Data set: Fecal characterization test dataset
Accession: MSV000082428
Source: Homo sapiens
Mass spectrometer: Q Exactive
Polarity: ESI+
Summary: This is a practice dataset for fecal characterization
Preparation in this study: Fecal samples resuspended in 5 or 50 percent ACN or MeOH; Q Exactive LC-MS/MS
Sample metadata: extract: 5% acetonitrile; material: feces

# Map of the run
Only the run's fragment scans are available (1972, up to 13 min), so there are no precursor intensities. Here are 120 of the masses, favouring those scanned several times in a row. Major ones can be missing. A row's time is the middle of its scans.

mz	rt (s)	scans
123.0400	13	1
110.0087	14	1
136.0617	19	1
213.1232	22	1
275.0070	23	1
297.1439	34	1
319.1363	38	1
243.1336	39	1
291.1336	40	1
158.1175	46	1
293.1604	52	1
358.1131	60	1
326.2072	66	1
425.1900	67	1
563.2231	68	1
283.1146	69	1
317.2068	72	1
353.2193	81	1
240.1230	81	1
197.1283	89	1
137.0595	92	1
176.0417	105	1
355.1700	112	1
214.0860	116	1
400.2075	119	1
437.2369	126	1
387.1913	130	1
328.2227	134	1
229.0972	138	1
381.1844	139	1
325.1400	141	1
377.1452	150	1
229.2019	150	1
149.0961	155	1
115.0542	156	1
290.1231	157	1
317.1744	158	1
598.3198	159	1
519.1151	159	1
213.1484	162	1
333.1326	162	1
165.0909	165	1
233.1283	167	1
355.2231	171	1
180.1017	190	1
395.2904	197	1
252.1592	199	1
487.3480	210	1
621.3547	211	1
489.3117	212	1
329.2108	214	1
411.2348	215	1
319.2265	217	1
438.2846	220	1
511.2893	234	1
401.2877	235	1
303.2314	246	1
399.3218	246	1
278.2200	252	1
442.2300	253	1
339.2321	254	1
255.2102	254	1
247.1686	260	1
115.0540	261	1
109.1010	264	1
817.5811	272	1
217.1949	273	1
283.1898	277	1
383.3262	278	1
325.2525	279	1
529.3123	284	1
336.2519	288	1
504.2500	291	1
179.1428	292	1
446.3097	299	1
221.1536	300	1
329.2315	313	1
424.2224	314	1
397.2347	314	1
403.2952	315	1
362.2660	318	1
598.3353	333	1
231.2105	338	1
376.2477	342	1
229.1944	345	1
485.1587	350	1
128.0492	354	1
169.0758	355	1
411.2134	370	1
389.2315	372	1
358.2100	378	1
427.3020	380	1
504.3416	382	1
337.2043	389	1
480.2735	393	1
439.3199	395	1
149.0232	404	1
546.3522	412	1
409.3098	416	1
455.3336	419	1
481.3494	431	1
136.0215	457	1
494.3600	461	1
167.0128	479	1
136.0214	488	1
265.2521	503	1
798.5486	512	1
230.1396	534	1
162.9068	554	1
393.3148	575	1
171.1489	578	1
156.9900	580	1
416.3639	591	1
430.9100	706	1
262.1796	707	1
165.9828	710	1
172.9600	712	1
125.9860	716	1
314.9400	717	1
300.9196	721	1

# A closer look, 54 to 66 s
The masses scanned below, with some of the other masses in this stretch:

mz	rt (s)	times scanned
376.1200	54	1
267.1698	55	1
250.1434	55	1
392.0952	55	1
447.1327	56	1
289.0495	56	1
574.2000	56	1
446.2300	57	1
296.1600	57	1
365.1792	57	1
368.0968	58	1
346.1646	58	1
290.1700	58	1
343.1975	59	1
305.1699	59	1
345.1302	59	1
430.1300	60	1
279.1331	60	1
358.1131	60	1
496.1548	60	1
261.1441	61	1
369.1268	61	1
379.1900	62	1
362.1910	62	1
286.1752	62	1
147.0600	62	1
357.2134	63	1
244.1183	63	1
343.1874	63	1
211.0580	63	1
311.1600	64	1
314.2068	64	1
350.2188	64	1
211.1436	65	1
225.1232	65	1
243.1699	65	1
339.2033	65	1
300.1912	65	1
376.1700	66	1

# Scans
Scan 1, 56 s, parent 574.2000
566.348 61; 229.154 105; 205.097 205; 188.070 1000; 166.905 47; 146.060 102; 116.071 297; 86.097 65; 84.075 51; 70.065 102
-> Low-mass fragments fit 116.071 C5H10NO2+, 86.097 C5H12N+, 70.065 C4H8N+.

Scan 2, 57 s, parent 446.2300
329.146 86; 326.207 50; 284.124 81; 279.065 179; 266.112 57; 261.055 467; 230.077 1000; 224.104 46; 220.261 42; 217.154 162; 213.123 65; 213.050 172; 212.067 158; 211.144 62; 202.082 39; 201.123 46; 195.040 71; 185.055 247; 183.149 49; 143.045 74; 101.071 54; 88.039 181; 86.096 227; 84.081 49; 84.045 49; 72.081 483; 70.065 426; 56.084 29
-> Low-mass fragments fit 143.045 C5H7N2O3+, 101.071 C4H9N2O+, 88.039 C3H6NO2+, 86.096 C5H12N+, 72.081 C4H10N+, 70.065 C4H8N+.

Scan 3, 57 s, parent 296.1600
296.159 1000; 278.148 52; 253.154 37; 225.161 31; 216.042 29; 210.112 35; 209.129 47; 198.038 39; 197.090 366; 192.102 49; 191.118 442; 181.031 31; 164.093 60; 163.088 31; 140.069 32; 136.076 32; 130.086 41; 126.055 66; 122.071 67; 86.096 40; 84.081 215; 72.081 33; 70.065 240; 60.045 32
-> Low-mass fragments fit 164.093 C7H10N5+, 136.076 C8H10NO+, 130.086 C6H12NO2+, 126.055 C6H8NO2+, 122.071 C6H8N3+, 86.096 C5H12N+, 84.081 C5H10N+, 72.081 C4H10N+, 70.065 C4H8N+, 60.045 C2H6NO+.

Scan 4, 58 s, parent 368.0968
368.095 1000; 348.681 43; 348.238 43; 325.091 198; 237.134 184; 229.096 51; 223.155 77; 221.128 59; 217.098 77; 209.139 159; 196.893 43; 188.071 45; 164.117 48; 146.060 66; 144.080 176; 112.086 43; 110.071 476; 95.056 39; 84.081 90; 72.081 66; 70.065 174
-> Mass differences fit HNCO to 325.091. Low-mass fragments fit 144.080 C10H10N+, 112.086 C5H10N3+, 110.071 C5H8N3+, 84.081 C5H10N+, 72.081 C4H10N+, 70.065 C4H8N+.

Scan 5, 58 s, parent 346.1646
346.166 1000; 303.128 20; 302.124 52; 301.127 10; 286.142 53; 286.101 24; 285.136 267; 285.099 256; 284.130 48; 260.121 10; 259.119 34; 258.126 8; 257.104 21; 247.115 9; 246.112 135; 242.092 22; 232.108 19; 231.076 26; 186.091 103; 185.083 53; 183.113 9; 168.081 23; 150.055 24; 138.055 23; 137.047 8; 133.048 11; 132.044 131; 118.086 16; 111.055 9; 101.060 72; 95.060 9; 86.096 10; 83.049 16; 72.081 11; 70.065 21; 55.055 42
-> Tentative formulas, best first: C19H24NO5+, score 0.90. If C19H24NO5+: peaks explained: 246.112 C14H16NO3+, 186.091 C12H12NO+, 168.081 C12H10N+, 150.055 C8H8NO2+, 138.055 C7H8NO2+, 132.044 C8H6NO+, 118.086 C5H12NO2+, 101.060 C5H9O2+, 83.049 C5H7O+, 72.081 C4H10N+, 70.065 C4H8N+, 55.055 C4H7+.

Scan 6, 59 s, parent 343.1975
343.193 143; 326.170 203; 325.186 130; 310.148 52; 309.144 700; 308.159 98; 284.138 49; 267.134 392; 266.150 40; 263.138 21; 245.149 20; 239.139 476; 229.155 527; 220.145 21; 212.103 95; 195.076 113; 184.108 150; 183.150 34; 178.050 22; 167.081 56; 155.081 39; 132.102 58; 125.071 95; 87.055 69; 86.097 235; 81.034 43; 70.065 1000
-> [M+H]+ of C15H26N4O5; a weak lead is Asn-Pro-Ile, CCC(C)C(NC(=O)C1CCCN1C(=O)C(N)CC(N)=O)C(=O)O or something close to it. Confidence 0.52.
Assigned peaks:
326.170 C15H24N3O5+ (NH3 lost)
325.186 C15H25N4O4+ (H2O lost)
308.159 C15H22N3O4+ (H2O + NH3 lost)
267.134 C13H19N2O4+ (C2H8N2O lost)
266.150 C13H20N3O3+ (C2H7NO2 lost)
239.139 C12H19N2O3+
229.155 C11H21N2O3+
212.103 C9H14N3O3+
195.076 C9H11N2O3+
184.108 C8H14N3O2+
167.081 C8H11N2O2+
132.102 C6H14NO2+
125.071 C6H9N2O+
87.055 C3H7N2O+
86.097 C5H12N+
81.034 C5H5O+
70.065 C4H8N+
Candidates for C15H26N4O5 [M+H]+, with the chance of each:
Asn-Pro-Ile, CCC(C)C(NC(=O)C1CCCN1C(=O)C(N)CC(N)=O)C(=O)O (0.14)
Asn-Pro-Leu, CC(C)CC(NC(=O)C1CCCN1C(=O)C(N)CC(N)=O)C(=O)O (0.08)
none of these (0.78)

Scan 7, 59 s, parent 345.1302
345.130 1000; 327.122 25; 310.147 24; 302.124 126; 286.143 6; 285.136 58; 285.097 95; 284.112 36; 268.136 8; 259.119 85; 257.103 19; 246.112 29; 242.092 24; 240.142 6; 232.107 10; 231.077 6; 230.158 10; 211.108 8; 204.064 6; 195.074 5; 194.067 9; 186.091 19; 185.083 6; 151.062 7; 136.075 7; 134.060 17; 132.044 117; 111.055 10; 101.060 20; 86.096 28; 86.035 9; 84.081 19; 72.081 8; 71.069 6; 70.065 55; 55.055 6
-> Probably not a sample metabolite as such: calcium adduct ion, CaC11H26N2O6Na+. Confidence 0.51.

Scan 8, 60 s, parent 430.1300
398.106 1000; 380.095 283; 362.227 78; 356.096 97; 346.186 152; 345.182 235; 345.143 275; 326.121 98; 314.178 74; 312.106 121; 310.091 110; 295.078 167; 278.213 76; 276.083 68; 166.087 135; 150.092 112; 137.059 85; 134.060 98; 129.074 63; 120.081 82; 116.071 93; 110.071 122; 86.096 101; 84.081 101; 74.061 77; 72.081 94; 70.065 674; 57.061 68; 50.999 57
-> Likely formula C16H25NO11 ([M+Na]+, ion C16H25NNaO11+). A better scan would help confirm this. Confidence 0.77.
Assigned peaks:
398.106 C15H21NNaO10+ (CH4O lost)
326.121 C13H21NNaO7+
295.078 C12H16NaO7+
276.083 C12H15NNaO5+
166.087 C9H12NO2+
150.092 C9H12NO+
137.059 C8H9O2+
134.060 C8H8NO+
120.081 C8H10N+
116.071 C5H10NO2+
86.096 C5H12N+
84.081 C5H10N+
74.061 C3H8NO+
72.081 C4H10N+
70.065 C4H8N+

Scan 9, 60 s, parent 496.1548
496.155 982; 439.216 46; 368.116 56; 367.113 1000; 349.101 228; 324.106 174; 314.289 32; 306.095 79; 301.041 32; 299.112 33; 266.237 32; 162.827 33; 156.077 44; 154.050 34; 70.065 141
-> [M+Na]+ of C20H23N7O7; best candidate, uncertain: Folinic acid, Nc1nc(=O)c2c([nH]1)NCC(CNc1ccc(C(=O)NC(CCC(=O)O)C(=O)O)cc1)N2C=O. Confidence 0.54.
Assigned peaks:
496.155 precursor
367.113 C15H16N6NaO4+
156.077 C6H10N3O2+
70.065 C4H8N+
Candidates for C20H23N7O7 [M+Na]+, with the chance of each:
Folinic acid, Nc1nc(=O)c2c([nH]1)NCC(CNc1ccc(C(=O)NC(CCC(=O)O)C(=O)O)cc1)N2C=O (0.54)
10-Formyltetrahydrofolate, Nc1nc2c(c(=O)[nH]1)NC(CN(C=O)c1ccc(C(=O)NC(CCC(=O)O)C(=O)O)cc1)CN2 (0.15)
CN1C(=O)c2nc(N)nc(=O)n2CC1CNc1ccc(C(=O)NC(CCC(=O)O)C(=O)O)cc1 (0.09)
Nc1nc(O)c2c(n1)NC(CNc1ccc(C(=O)NC(CCC(=O)O)C(=O)O)cc1)CN2C=O (0.05)
none of these (0.17)

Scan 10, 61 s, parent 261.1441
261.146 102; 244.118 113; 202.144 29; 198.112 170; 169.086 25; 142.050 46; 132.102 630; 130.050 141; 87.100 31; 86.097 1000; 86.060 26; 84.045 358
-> Putatively gamma-Glutamylleucine (C11H20N2O5, [M+H]+): CC(C)CC(NC(=O)CCC(N)C(=O)O)C(=O)O A positional isomer or stereoisomer could give the same spectrum.
Assigned peaks:
261.146 precursor
244.118 C11H18NO5+ (NH3 lost)
198.112 C10H16NO3+ (CH5NO2 lost)
169.086 C9H13O3+ (C2H8N2O2 lost)
142.050 C6H8NO3+
132.102 C6H14NO2+
130.050 C5H8NO3+
86.097 C5H12N+
86.060 C4H8NO+
84.045 C4H6NO+

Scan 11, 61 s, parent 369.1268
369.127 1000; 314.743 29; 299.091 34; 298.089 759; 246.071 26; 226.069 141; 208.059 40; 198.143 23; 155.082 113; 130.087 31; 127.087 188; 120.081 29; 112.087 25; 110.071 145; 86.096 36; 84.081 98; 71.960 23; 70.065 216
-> Likely formula C14H22N2O8 ([M+Na]+, ion C14H22N2NaO8+). Confidence 0.74.
Assigned peaks:
369.127 precursor
298.089 C11H17NNaO7+ (C3H5NO lost)
226.069 C8H13NNaO5+
155.082 C7H11N2O2+
130.087 C6H12NO2+
127.087 C6H11N2O+
86.096 C5H12N+
84.081 C5H10N+
70.065 C4H8N+
Candidates for C14H22N2O8 [M+Na]+, with the chance of each:
(anNAM)-A, CC(=O)NC1C2OCC(O2)C(O)C1OC(C)C(=O)NC(C)C(=O)O (in silico) (0.17)
none of these (0.83)

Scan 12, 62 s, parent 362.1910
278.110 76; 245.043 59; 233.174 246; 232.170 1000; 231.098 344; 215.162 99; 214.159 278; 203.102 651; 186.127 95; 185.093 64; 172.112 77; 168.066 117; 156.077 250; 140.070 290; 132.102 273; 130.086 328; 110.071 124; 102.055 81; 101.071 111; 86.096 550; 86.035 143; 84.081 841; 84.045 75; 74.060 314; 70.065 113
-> Likely formula C15H27N3O7 ([M+H]+, ion C15H28N3O7+). A better scan would help confirm this. Confidence 0.72.
Assigned peaks:
231.098 C9H15N2O5+
203.102 C8H15N2O4+
186.127 C13H16N+
185.093 C8H13N2O3+
172.112 C12H14N+
168.066 C8H10NO3+
156.077 C6H10N3O2+
140.070 C7H10NO2+
132.102 C6H14NO2+
130.086 C6H12NO2+
110.071 C5H8N3+
102.055 C4H8NO2+
101.071 C4H9N2O+
86.096 C5H12N+
84.081 C5H10N+
84.045 C4H6NO+
74.060 C3H8NO+
70.065 C4H8N+
Candidates for C15H27N3O7 [M+H]+, with the chance of each:
Thr-Glu-Leu, CC(C)CC(NC(=O)C(CCC(=O)O)NC(=O)C(N)C(C)O)C(=O)O (0.18)
Thr-Glu-Ile, CCC(C)C(NC(=O)C(CCC(=O)O)NC(=O)C(N)C(C)O)C(=O)O (0.07)
none of these (0.75)

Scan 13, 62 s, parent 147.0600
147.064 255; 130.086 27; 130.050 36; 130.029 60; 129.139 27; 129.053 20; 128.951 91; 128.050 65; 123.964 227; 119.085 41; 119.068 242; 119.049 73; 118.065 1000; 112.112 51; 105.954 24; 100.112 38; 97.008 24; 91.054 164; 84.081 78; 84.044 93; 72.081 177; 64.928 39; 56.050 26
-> Low-mass fragments fit 84.081 C5H10N+, 84.044 C4H6NO+, 72.081 C4H10N+.

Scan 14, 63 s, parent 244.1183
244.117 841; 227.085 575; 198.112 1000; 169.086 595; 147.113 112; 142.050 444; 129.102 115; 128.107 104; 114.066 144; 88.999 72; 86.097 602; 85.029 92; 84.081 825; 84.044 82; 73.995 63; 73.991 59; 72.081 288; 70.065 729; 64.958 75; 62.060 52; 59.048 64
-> Comes out with scan 10, and the two masses fit one molecule, C11H20N2O5, as [M+H]+ there and [M+H-NH3]+ here. From this scan alone: Tentative formulas, best first: C11H18NO5+, score 0.42. Mass differences fit CH2O2 to 198.112, C2H5NO2 to 169.086. Low-mass fragments fit 169.086 C9H13O3+, 142.050 C6H8NO3+, 128.107 C7H14NO+, 114.066 C4H8N3O+, 86.097 C5H12N+, 85.029 C4H5O2+, 84.081 C5H10N+, 84.044 C4H6NO+, 72.081 C4H10N+, 70.065 C4H8N+, 62.060 C2H8NO+.

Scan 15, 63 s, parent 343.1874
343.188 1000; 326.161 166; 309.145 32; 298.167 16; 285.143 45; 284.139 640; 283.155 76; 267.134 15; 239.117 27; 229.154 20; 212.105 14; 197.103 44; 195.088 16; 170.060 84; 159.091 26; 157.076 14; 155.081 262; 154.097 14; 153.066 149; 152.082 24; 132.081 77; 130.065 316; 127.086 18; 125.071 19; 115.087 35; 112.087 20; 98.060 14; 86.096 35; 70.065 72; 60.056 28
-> [M+H]+ of C17H22N6O2; a weak lead is NC(N)=NCCCC1NC(=O)C(Cc2c[nH]c3ccccc23)NC1=O or something close to it. Confidence 0.55.
Assigned peaks:
343.188 precursor
326.161 C17H20N5O2+ (NH3 lost)
309.145 C16H17N6O+
284.139 C16H18N3O2+ (CH5N3 lost)
283.155 C16H19N4O+ (CH4N2O lost)
239.117 C15H15N2O+
197.103 C8H13N4O2+
170.060 C11H8NO+
159.091 C10H11N2+
155.081 C7H11N2O2+
153.066 C7H9N2O2+
132.081 C9H10N+
130.065 C9H8N+
115.087 C5H11N2O+
86.096 C5H12N+
70.065 C4H8N+

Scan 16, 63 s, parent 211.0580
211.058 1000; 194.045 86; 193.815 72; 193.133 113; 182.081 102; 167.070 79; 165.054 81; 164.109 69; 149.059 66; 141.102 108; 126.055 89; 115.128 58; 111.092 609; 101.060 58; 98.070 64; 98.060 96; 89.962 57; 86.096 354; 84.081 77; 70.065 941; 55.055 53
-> Low-mass fragments fit 101.060 C5H9O2+.

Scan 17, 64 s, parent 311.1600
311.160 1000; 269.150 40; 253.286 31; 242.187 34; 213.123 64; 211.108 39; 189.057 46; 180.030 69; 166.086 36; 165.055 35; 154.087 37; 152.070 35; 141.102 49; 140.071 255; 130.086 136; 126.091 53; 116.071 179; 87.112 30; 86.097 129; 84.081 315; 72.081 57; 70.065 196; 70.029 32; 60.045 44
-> Ion formula probably C15H23N2O5+. Confidence 0.72.
Assigned peaks:
311.160 precursor
269.150 C13H21N2O4+ (C2H2O lost)
213.123 C10H17N2O3+ (C5H6O2 lost)
211.108 C10H15N2O3+
180.030 C8H6NO4+
166.086 C9H12NO2+
165.055 C9H9O3+
154.087 C8H12NO2+
152.070 C8H10NO2+
141.102 C7H13N2O+
140.071 C7H10NO2+
130.086 C6H12NO2+
126.091 C7H12NO+
116.071 C5H10NO2+
86.097 C5H12N+
84.081 C5H10N+
72.081 C4H10N+
70.065 C4H8N+
70.029 C3H4NO+
60.045 C2H6NO+

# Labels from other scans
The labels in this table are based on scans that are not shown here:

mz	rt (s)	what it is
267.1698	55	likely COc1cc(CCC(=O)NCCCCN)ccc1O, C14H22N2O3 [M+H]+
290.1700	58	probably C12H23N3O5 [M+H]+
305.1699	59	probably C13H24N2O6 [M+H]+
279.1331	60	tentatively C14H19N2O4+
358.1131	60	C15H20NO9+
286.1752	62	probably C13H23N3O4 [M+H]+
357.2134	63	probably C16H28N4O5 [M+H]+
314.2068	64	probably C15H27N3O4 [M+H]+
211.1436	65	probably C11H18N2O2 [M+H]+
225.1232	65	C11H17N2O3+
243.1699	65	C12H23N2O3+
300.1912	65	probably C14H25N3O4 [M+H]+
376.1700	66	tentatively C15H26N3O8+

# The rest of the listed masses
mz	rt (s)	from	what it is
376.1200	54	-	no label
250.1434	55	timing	probably [M+H-NH3]+ of the molecule that gives 267.1698 (likely COc1cc(CCC(=O)NCCCCN)ccc1O)
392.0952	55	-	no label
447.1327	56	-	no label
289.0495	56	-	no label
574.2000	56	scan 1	no label
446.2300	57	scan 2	no label
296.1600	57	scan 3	no label
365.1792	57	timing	probably [M+Na]+ of the molecule that gives 343.1975 (tentatively Asn-Pro-Ile or an isomer)
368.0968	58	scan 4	no label
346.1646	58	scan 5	no label
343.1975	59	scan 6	tentatively Asn-Pro-Ile or an isomer, C15H26N4O5 [M+H]+
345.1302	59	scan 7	probably a calcium adduct ion
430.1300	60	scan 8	probably C16H25NO11 [M+Na]+
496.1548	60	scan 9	tentatively Folinic acid, C20H23N7O7 [M+Na]+
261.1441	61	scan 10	putatively gamma-Glutamylleucine or an isomer, C11H20N2O5 [M+H]+
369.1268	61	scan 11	probably C14H22N2O8 [M+Na]+
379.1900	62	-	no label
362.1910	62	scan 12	probably C15H27N3O7 [M+H]+
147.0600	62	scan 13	no label
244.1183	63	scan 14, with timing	probably [M+H-NH3]+ of the molecule that gives 261.1441 (putatively gamma-Glutamylleucine or an isomer)
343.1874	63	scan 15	tentatively NC(N)=NCCCC1NC(=O)C(Cc2c[nH]c3ccccc23)NC1=O or an isomer, C17H22N6O2 [M+H]+
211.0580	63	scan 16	no label
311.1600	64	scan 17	tentatively C15H23N2O5+
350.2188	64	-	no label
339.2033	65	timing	probably [M+H-H2O]+ of the molecule that gives 357.2134 (C16H28N4O5)

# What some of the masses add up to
- At 55 s, 2 masses probably come from one molecule, likely COc1cc(CCC(=O)NCCCCN)ccc1O (C14H22N2O3): 267.1698 [M+H]+ and 250.1434 [M+H-NH3]+.
- At 59 s, 2 masses probably come from one molecule, tentatively Asn-Pro-Ile or an isomer (C15H26N4O5): 343.1975 [M+H]+ and 365.1792 [M+Na]+.
- At 61 s, 2 masses probably come from one molecule, putatively gamma-Glutamylleucine or an isomer (C11H20N2O5): 261.1441 [M+H]+ and 244.1183 [M+H-NH3]+.
- At 63 s, 2 masses probably come from one molecule, C16H28N4O5: 357.2134 [M+H]+ and 339.2033 [M+H-H2O]+.